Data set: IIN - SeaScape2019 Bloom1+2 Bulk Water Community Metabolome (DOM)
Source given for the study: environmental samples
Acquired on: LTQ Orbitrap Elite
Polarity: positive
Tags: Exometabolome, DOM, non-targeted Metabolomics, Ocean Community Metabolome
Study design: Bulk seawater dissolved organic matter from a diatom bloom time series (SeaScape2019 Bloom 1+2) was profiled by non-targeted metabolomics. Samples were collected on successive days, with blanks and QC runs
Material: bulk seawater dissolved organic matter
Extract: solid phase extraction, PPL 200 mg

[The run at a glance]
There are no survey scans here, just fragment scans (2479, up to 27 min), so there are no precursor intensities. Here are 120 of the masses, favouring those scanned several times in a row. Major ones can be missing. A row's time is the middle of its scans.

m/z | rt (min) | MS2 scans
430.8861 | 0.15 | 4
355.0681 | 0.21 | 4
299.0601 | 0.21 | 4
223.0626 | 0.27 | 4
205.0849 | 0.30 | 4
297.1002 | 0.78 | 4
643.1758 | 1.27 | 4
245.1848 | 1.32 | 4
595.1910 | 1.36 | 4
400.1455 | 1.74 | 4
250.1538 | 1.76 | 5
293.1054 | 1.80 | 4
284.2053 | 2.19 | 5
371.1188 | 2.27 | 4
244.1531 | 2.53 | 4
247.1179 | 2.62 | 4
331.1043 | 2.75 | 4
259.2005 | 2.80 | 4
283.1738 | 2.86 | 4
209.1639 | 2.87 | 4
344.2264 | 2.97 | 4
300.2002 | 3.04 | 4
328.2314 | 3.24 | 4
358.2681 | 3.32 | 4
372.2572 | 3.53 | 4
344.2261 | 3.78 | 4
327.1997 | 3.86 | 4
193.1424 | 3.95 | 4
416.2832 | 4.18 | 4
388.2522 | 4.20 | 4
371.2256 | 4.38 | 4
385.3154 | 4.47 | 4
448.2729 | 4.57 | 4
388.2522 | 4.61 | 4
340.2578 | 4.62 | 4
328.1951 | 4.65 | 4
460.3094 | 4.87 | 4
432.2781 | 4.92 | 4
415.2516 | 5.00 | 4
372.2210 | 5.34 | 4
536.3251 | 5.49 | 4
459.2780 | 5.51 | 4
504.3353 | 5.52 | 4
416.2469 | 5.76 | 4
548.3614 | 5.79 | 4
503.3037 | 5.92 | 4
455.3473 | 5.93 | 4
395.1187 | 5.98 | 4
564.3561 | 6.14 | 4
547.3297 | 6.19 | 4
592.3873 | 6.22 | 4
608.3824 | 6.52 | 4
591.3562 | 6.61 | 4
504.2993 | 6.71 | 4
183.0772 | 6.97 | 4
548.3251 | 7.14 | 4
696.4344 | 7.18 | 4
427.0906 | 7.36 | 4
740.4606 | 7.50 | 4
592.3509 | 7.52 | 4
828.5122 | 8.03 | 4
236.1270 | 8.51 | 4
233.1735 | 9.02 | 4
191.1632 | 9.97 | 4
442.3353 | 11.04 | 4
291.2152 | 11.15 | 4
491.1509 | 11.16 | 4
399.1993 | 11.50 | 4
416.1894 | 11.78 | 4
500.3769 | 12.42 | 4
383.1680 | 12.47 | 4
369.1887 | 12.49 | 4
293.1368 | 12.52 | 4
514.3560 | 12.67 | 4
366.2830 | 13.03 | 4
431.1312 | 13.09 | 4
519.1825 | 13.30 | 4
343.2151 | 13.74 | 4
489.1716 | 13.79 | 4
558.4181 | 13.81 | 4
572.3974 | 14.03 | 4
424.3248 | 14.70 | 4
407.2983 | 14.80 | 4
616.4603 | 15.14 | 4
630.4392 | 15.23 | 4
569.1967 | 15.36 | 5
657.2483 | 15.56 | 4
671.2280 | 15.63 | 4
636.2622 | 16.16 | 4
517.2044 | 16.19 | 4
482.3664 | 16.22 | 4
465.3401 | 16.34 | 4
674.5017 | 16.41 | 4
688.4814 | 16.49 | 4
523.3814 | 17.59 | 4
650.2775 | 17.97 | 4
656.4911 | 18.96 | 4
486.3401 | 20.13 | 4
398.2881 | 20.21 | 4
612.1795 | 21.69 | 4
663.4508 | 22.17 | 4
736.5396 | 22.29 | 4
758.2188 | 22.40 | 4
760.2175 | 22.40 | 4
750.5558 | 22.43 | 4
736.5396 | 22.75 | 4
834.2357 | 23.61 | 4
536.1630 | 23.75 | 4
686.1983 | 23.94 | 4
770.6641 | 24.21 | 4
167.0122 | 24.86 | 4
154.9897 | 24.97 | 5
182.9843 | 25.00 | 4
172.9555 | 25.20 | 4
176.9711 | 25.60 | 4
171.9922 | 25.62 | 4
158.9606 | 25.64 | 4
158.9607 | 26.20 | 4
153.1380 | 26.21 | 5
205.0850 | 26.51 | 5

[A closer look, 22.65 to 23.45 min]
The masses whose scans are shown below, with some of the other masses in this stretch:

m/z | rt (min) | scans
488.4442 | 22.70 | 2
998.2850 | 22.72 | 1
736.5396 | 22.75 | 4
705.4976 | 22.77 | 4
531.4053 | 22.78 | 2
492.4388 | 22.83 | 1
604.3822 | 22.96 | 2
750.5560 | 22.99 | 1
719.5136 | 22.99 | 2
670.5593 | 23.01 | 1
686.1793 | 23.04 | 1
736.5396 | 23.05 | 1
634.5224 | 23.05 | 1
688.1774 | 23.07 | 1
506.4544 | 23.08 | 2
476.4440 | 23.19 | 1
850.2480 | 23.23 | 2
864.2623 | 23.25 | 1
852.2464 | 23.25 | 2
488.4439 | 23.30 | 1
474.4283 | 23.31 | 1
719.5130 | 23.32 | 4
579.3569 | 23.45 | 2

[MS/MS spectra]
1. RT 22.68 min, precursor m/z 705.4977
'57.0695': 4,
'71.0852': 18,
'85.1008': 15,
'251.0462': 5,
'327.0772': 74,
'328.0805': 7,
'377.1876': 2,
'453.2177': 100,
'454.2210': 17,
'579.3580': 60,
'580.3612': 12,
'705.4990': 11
Best ion formula, uncertain: C45H70O4P+. Likely class: Organic phosphoric acids and derivatives.
Annotated peaks:
  705.4990 precursor
  579.3580 C36H52O4P+
  453.2177 C27H34O4P+
  327.0772 C18H16O4P+
  251.0462 C12H12O4P+
  85.1008 C6H13+
  71.0852 C5H11+
Candidates for C45H69O4P [M+H]+, with the chance of each:
  tris(2-nonylphenyl) phosphate, CCCCCCCCCc1ccccc1OP(=O)(Oc1ccccc1CCCCCCCCC)Oc1ccccc1CCCCCCCCC 0.09
  tris[2-(7-methyloctyl)phenyl] phosphate, CC(C)CCCCCCc1ccccc1OP(=O)(Oc1ccccc1CCCCCCC(C)C)Oc1ccccc1CCCCCCC(C)C 0.07
  tris(4-nonylphenyl) phosphate, CCCCCCCCCc1ccc(OP(=O)(Oc2ccc(CCCCCCCCC)cc2)Oc2ccc(CCCCCCCCC)cc2)cc1 0.07
  CCCCCCC(C)(C)c1ccc(OP(=O)(Oc2ccc(C(C)(C)CCCCCC)cc2)Oc2ccc(C(C)(C)CCCCCC)cc2)cc1 (in silico) 0.04
  none of these 0.73

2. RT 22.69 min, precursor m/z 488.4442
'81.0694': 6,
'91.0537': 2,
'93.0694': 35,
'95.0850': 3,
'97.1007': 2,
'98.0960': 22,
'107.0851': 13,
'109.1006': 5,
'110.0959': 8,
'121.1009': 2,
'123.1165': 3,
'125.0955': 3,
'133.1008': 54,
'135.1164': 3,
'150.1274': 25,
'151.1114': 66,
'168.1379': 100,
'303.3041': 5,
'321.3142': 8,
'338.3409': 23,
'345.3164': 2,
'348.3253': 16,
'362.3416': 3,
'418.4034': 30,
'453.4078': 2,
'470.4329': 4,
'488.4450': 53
Ion formula C32H58NO2+; adduct and structure open.
Annotated peaks:
  488.4450 precursor
  418.4034 C28H52NO+
  348.3253 C23H42NO+
  338.3409 C22H44NO+
  321.3142 C22H41O+
  303.3041 C22H39+
  168.1379 C10H18NO+
  151.1114 C10H15O+
  150.1274 C10H16N+
  133.1008 C10H13+
  110.0959 C7H12N+
  109.1006 C8H13+
  107.0851 C8H11+
  98.0960 C6H12N+
  93.0694 C7H9+
  81.0694 C6H9+

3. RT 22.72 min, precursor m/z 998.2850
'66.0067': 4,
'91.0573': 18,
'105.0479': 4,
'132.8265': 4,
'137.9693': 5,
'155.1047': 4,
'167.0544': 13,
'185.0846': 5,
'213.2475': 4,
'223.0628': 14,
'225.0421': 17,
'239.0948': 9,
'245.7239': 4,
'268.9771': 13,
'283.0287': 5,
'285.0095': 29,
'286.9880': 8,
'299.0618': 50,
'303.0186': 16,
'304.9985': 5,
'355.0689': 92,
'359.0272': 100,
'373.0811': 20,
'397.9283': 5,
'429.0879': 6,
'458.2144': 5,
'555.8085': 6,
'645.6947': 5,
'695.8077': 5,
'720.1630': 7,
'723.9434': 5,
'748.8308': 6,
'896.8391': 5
Likely siloxane background ion.

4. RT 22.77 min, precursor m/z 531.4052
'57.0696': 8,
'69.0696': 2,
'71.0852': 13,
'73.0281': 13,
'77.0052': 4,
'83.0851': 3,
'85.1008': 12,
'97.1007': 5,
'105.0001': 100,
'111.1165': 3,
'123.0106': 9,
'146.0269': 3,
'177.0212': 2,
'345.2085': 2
C30H58O5S, [M+H]+: CCCCCCCCCCCCOC(=O)CCSCCC(=O)OCCCCCCC(O)CCCCC or an isomer (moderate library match). Chain isomers are possible. Class: Organic acids and derivatives > Carboxylic acids and derivatives.
Annotated peaks:
  345.2085 C18H33O4S+
  177.0212 C6H9O4S+
  123.0106 C3H7O3S+
  111.1165 C8H15+
  105.0001 C3H5O2S+
  97.1007 C7H13+
  85.1008 C6H13+
  83.0851 C6H11+
  77.0052 C2H5OS+
  73.0281 C3H5O2+
  71.0852 C5H11+

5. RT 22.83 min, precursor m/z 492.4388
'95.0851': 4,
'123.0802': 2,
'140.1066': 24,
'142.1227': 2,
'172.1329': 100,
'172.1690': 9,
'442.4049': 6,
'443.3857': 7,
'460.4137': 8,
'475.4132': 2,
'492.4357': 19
Ion formula C31H58NO3+; adduct and structure open.
Annotated peaks:
  492.4357 precursor
  460.4137 C30H54NO2+
  443.3857 C30H51O2+
  172.1690 C10H22NO+
  172.1329 C9H18NO2+
  140.1066 C8H14NO+

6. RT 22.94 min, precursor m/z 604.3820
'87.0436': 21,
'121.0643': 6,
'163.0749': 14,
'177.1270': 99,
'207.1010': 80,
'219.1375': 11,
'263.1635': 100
Likely Cc1cc(CCC(=O)OCCOCCOCCOC(=O)CCc2cc(C)c(O)c(C(C)(C)C)c2)cc(C(C)(C)C)c1O (C34H50O8, [M+NH4]+). Likely class: Benzene and substituted derivatives.
Annotated peaks:
  263.1635 C16H23O3+ (piece *CCOC(=O)CCc1cc(C)c(O)c(C(C)(C)C)c1)
  219.1375 C14H19O2+ (piece *C(=O)CCc1cc(C)c(O)c(C(C)(C)C)c1)
  207.1010 C12H15O3+
  177.1270 C12H17O+ (piece *Cc1cc(C)c(O)c(C(C)(C)C)c1)
  163.0749 C10H11O2+
  121.0643 C8H9O+
  87.0436 C4H7O2+
Candidates for C34H50O8 [M+NH4]+, with the chance of each:
  Cc1cc(CCC(=O)OCCOCCOCCOC(=O)CCc2cc(C)c(O)c(C(C)(C)C)c2)cc(C(C)(C)C)c1O 0.85
  none of these 0.15

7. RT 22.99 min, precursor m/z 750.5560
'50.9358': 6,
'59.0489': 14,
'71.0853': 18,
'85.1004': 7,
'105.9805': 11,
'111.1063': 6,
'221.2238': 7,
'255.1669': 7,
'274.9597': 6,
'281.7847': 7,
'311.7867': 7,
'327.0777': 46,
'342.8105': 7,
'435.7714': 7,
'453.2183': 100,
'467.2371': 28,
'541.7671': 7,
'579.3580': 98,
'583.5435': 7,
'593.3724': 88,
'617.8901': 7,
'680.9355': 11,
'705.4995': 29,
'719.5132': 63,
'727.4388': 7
Mass differences fit C2H7N to 705.4995. Low-mass fragments fit 71.0853 C5H11+, 59.0489 C3H7O+.

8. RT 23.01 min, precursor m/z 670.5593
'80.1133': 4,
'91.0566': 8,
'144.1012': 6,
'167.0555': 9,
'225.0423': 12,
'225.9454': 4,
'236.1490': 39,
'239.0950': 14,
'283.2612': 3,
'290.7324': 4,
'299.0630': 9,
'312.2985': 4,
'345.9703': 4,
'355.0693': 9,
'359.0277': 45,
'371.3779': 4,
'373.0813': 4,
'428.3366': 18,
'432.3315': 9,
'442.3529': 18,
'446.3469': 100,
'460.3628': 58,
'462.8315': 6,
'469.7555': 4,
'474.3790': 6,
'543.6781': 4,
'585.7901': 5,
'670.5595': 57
Fragments are those of a DGTS or DGTA betaine lipid. Mass fits DGTS 29:0, C39H75NO7, as [M+H]+.
Annotated peaks:
  670.5595 precursor
  474.3790 C26H52NO6+
  460.3628 C25H50NO6+
  446.3469 C24H48NO6+
  442.3529 C25H48NO5+
  432.3315 C23H46NO6+
  428.3366 C24H46NO5+
  236.1490 C10H22NO5+
  167.0555 C5H11O6+
  144.1012 C7H14NO2+

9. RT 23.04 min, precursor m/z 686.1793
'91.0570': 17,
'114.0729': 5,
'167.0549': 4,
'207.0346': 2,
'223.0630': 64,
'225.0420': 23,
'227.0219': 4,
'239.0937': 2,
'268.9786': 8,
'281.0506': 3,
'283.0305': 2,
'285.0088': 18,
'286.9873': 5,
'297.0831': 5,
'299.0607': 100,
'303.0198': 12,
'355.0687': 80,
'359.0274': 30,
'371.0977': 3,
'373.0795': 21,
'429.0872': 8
Likely siloxane background ion.

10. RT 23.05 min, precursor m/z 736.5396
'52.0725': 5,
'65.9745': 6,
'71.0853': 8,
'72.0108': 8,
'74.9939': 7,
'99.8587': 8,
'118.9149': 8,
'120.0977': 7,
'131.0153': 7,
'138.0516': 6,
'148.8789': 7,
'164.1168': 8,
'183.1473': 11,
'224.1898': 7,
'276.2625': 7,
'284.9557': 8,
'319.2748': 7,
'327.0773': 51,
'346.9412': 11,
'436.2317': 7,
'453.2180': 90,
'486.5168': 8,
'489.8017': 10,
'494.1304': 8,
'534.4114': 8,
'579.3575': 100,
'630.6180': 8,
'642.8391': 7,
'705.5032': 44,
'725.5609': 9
Best ion formula, uncertain: C46H75NO4P+. Another ion of the same compound would help confirm this.
Annotated peaks:
  579.3575 C36H52O4P+
  453.2180 C27H34O4P+
  327.0773 C18H16O4P+
  71.0853 C5H11+

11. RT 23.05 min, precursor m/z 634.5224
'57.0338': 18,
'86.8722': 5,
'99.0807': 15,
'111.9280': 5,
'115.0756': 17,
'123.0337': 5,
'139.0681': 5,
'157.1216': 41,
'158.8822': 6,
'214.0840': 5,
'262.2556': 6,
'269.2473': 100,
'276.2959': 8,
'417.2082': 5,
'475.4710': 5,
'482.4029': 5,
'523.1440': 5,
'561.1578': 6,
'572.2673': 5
Candidate ion formulas, none certain: C35H72NO8+ 0.73. Under C35H72NO8+: assigned ions: 269.2473 C17H33O2+, 157.1216 C9H17O2+, 115.0756 C6H11O2+, 99.0807 C6H11O+, 57.0338 C3H5O+.

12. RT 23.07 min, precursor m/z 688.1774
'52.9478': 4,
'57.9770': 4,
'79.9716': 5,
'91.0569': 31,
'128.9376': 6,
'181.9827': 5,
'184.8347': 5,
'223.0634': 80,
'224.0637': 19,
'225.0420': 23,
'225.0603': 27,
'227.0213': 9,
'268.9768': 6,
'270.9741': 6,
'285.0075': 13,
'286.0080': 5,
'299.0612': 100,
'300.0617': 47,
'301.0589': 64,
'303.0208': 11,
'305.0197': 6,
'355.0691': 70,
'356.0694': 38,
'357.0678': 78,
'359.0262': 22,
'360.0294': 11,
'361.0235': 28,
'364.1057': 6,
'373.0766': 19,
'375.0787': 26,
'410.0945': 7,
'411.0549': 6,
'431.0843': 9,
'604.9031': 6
Likely siloxane background ion.

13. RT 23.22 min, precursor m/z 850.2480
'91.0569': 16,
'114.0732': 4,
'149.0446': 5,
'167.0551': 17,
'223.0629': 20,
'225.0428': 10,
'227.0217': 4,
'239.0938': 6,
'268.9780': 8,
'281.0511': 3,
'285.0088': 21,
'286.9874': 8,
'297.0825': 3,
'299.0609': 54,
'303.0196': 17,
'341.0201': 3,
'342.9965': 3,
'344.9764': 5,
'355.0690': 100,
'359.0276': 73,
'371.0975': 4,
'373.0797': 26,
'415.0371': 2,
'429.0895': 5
Likely siloxane background ion.

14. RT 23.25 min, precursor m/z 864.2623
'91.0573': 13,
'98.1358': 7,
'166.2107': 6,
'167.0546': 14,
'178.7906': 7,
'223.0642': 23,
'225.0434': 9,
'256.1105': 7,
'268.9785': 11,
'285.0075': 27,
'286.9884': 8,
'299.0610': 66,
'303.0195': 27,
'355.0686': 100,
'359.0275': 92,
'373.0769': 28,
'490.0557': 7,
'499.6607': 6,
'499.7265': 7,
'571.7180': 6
Likely siloxane background ion.

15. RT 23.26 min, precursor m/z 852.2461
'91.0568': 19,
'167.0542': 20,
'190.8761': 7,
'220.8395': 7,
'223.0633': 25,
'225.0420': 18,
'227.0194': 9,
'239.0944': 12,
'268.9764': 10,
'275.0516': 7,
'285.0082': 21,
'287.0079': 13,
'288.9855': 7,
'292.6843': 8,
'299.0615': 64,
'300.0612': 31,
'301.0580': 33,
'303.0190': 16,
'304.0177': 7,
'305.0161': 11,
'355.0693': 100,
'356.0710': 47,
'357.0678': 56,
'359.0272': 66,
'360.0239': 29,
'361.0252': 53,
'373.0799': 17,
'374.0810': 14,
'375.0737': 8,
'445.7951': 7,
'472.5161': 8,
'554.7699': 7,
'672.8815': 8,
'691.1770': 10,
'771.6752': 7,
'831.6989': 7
Likely siloxane background ion.

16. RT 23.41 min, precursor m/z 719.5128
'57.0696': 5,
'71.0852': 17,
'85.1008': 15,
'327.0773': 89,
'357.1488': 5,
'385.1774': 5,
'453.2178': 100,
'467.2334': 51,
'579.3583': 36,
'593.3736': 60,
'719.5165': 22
Likely formula C46H71O4P ([M+H]+, ion C46H72O4P+).
Annotated peaks:
  719.5165 precursor
  593.3736 C37H54O4P+
  579.3583 C36H52O4P+
  467.2334 C28H36O4P+
  453.2178 C27H34O4P+
  327.0773 C18H16O4P+
  85.1008 C6H13+
  71.0852 C5H11+
  57.0696 C4H9+

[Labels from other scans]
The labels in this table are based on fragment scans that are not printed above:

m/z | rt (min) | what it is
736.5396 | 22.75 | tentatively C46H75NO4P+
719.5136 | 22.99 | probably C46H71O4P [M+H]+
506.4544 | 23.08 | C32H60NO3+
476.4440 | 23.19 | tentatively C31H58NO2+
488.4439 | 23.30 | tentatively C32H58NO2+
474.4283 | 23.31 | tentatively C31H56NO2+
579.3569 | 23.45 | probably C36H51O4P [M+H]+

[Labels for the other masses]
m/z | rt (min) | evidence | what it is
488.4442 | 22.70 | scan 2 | C32H58NO2+
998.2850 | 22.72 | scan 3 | probably a siloxane background ion
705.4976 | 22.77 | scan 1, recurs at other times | tentatively C45H70O4P+ (perhaps background, or a peak's tail)
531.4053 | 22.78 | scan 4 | tentatively CCCCCCCCCCCCOC(=O)CCSCCC(=O)OCCCCCCC(O)CCCCC or an isomer, C30H58O5S [M+H]+, usually a lab contaminant
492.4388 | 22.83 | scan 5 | C31H58NO3+
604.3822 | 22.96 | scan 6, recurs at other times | likely Cc1cc(CCC(=O)OCCOCCOCCOC(=O)CCc2cc(C)c(O)c(C(C)(C)C)c2)cc(C(C)(C)C)c1O, C34H50O8 [M+NH4]+, usually a lab contaminant (perhaps background, or a peak's tail)
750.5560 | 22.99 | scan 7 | unknown
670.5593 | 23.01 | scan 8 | DGTS 29:0, C39H75NO7 [M+H]+
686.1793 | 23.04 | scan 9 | probably a siloxane background ion
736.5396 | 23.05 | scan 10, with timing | probably [M+NH4]+ of the molecule that gives 719.5136 (C46H71O4P)
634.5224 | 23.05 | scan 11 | unknown
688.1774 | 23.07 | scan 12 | probably a siloxane background ion
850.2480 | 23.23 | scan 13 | probably a siloxane background ion
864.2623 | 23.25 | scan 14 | probably a siloxane background ion
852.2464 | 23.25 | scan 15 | probably a siloxane background ion
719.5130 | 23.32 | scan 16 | probably C46H71O4P [M+H]+

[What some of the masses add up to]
- At 22.99 min, 2 masses probably come from one molecule, C46H71O4P: 719.5136 [M+H]+ and 736.5396 [M+NH4]+.